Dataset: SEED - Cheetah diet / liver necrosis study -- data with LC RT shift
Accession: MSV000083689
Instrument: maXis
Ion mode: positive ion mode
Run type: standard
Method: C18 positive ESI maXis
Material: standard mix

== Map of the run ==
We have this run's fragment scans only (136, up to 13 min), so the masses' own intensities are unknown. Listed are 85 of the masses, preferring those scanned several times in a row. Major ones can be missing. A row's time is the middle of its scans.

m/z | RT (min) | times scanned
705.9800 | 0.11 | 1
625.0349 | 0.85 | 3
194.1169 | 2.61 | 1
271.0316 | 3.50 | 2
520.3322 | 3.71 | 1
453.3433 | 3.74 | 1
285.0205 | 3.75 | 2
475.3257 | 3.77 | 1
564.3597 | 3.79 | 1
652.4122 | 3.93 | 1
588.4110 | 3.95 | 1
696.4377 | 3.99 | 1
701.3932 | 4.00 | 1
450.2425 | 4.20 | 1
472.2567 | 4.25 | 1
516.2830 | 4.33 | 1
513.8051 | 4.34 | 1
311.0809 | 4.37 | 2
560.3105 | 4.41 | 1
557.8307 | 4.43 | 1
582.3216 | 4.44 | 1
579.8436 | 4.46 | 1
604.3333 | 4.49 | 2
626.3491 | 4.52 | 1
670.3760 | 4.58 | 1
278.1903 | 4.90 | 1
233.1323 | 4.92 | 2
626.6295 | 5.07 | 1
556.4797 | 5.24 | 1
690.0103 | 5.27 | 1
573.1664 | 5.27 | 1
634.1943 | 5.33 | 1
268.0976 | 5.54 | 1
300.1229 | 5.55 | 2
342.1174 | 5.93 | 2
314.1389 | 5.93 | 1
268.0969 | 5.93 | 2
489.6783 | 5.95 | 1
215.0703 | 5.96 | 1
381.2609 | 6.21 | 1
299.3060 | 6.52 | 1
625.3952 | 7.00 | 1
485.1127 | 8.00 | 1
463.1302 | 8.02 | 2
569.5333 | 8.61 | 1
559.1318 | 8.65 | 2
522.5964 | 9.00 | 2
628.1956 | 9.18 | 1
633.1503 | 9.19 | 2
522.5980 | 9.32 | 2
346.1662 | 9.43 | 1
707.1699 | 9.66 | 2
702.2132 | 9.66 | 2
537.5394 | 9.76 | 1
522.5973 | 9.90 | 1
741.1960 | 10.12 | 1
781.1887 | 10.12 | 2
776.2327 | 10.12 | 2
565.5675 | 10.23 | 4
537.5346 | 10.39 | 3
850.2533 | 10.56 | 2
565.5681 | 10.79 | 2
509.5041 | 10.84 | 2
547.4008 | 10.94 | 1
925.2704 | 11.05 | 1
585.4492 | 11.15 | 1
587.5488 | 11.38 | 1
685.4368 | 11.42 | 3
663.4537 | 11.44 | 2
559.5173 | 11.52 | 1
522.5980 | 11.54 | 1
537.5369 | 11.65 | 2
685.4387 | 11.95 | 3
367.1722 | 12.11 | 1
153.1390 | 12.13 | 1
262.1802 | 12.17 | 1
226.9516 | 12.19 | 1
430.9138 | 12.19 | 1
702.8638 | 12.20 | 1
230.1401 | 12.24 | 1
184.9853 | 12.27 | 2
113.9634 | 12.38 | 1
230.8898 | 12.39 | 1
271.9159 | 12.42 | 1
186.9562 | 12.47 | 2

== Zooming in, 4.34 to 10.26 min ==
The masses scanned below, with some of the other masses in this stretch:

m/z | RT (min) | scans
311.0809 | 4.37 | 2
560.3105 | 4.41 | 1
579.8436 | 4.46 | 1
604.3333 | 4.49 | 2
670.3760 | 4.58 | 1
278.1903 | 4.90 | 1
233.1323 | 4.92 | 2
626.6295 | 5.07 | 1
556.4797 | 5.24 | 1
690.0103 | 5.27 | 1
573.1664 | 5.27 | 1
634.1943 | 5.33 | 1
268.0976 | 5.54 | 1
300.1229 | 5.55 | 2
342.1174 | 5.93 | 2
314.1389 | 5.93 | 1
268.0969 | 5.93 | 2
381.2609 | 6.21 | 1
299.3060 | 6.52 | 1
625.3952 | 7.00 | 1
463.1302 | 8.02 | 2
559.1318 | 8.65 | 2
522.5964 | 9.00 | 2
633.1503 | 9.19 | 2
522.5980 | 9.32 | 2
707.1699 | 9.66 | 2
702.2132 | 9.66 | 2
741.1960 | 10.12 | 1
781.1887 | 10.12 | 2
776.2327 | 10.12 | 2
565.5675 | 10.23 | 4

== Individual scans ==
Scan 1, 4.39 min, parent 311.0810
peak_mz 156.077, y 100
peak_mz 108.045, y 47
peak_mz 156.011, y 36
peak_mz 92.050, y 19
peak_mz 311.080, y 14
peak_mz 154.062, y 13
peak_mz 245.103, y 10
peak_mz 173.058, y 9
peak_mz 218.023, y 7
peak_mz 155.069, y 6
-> Likely Sulfadimethoxine, COc1cc(NS(=O)(=O)c2ccc(N)cc2)nc(OC)n1 (C12H14N4O4S, [M+H]+). (p = 0.79). Class: Benzene and substituted derivatives.
Fragment ions:
  92.050: C6H6N+ (piece *c1ccc(N)cc1)
  108.045: C6H6NO+
  154.062: C6H8N3O2+ (piece *Nc1cc(OC)nc(OC)n1)
  156.011: C6H6NO2S+ (piece *S(=O)(=O)c1ccc(N)cc1)
  156.077: C6H10N3O2+ (piece *Nc1cc(OC)nc(OC)n1)
  218.023: C6H8N3O4S+ (piece *S(=O)(=O)Nc1cc(OC)nc(OC)n1)
  245.103: C12H13N4O2+ (H2O2S lost)
  311.080: C12H15N4O4S+ precursor
Possible structures for C12H14N4O4S [M+H]+ (probability):
  Sulfadimethoxine, COc1cc(NS(=O)(=O)c2ccc(N)cc2)nc(OC)n1: 0.79
  sulphamoprine, COc1cc(OC)nc(NS(=O)(=O)c2ccc(N)cc2)n1: 0.09
  Sulfadoxine, COc1ncnc(NS(=O)(=O)c2ccc(N)cc2)c1OC: 0.05
  not listed: 0.07

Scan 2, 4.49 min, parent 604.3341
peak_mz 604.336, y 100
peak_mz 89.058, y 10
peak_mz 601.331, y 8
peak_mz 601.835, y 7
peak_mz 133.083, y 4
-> Best ion formula, uncertain: C27H50N5O8S+. A better scan would help confirm this.

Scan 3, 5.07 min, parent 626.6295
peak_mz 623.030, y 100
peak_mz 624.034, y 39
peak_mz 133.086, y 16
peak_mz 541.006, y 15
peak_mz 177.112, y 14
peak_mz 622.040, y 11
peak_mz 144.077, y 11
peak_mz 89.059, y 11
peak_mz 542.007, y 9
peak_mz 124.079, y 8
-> By mass alone: 133.086 C6H13O3+, 89.059 C4H9O2+.

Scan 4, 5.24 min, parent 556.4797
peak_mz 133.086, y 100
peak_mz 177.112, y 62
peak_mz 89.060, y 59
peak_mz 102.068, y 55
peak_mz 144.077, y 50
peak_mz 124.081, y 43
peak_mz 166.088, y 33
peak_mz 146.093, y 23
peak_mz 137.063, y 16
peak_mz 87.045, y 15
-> By mass alone: 144.077 C5H10N3O2+, 133.086 C6H13O3+, 89.060 C4H9O2+, 87.045 C4H7O2+.

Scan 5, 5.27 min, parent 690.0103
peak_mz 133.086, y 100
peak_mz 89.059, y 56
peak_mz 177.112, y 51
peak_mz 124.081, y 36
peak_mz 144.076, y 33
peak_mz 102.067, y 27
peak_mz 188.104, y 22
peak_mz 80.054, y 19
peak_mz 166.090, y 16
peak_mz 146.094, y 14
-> By mass alone: 144.076 C5H10N3O2+, 89.059 C4H9O2+.

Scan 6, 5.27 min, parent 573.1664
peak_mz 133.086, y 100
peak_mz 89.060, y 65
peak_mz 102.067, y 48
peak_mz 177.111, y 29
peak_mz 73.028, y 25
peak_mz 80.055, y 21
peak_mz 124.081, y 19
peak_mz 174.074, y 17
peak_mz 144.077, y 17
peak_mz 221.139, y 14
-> By mass alone: 144.077 C5H10N3O2+, 89.060 C4H9O2+, 73.028 C3H5O2+.

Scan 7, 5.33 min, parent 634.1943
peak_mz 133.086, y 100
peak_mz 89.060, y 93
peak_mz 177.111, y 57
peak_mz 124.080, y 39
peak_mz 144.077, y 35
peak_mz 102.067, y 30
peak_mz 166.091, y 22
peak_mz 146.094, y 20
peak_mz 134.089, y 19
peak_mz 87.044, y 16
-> By mass alone: 89.060 C4H9O2+, 87.044 C4H7O2+.

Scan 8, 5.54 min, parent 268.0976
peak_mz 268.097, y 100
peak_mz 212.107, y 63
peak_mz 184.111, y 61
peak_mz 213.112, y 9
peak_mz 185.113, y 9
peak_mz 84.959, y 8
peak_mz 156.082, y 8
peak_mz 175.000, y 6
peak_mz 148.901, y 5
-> Best ion formula, uncertain: C16H14NO3+. A better scan would help confirm this. (p = 0.88).
Fragment ions:
  184.111: C13H14N+ (C3O3 lost)
  212.107: C14H14NO+ (C2O2 lost)
  268.097: C16H14NO3+ precursor

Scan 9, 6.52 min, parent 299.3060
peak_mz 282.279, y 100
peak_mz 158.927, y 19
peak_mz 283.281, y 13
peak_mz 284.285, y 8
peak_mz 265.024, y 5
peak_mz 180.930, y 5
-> Mass differences fit NH3 to 282.279. Tentative formulas, best first: C18H39N2O+ 0.84. Top candidate: [M+H]+ of C18H38N2O.

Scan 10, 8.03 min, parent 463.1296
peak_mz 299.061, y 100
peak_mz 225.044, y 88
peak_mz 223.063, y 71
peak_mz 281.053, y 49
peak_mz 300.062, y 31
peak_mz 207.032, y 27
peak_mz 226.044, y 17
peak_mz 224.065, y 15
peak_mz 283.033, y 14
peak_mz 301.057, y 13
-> No confident match or formula.

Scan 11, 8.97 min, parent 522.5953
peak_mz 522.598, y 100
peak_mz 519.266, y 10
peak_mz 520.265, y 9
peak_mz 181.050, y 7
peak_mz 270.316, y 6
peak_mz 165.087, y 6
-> The ion is C36H76N+. A better scan would help confirm this.

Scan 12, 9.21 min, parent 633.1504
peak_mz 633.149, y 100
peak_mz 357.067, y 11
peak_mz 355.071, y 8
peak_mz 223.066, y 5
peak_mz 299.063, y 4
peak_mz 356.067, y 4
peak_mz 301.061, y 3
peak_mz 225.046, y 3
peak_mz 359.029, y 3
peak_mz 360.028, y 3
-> Likely siloxane background ion. (p = 0.95)

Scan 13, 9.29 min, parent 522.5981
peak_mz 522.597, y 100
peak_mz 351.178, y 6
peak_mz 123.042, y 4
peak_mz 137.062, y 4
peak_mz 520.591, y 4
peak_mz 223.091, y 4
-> Best ion formula, uncertain: C36H76N+.

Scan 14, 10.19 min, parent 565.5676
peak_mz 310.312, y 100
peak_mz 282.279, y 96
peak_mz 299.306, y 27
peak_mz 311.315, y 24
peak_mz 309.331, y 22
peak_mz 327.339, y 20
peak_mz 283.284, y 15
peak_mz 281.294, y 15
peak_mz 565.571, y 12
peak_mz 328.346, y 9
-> Best ion formula, uncertain: C36H73N2O2+. The call may need more than this one scan.

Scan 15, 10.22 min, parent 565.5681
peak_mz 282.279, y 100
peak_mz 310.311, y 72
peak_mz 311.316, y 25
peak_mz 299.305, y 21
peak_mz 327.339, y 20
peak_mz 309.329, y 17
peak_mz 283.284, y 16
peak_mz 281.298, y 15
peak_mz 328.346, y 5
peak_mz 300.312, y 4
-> Best ion formula, uncertain: C36H73N2O2+. The call may need more than this one scan. (p = 0.78).
Fragment ions:
  282.279: C18H36NO+
  299.305: C18H39N2O+
  310.311: C20H40NO+
Possible structures for C36H72N2O2 [M+H]+ (probability):
  N-[2-(hexadecanoylamino)ethyl]octadecanamide, CCCCCCCCCCCCCCCCCC(=O)NCCNC(=O)CCCCCCCCCCCCCCC: 0.11
  CCCCCCCCCCCCCCCC(=O)NCCN(CC)C(=O)CCCCCCCCCCCCCCC (in silico): 0.05
  not listed: 0.84

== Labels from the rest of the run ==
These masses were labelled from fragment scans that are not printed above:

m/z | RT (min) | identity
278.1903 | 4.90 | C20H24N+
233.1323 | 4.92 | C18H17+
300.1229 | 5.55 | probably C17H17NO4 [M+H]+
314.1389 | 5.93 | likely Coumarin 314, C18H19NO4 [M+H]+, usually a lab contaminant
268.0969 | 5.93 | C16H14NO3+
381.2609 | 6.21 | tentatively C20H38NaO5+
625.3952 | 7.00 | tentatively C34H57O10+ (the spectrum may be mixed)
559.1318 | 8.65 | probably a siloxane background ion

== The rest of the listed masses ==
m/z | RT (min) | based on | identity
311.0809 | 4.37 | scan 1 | likely Sulfadimethoxine, C12H14N4O4S [M+H]+, often an added standard
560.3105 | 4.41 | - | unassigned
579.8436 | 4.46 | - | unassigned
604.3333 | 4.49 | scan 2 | tentatively C27H50N5O8S+
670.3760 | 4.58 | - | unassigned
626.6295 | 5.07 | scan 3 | unassigned
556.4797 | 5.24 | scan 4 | unassigned
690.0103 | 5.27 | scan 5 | unassigned
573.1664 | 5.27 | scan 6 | unassigned
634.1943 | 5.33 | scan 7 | unassigned
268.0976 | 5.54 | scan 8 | tentatively C16H14NO3+
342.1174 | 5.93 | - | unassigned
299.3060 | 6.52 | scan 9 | unassigned
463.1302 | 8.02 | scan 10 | unassigned
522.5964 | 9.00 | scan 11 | probably C36H76N+
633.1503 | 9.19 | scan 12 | probably a siloxane background ion
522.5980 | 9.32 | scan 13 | tentatively C36H76N+
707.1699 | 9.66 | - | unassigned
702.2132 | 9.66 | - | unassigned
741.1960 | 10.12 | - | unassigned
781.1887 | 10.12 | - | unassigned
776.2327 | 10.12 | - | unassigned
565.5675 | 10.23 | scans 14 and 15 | tentatively C36H73N2O2+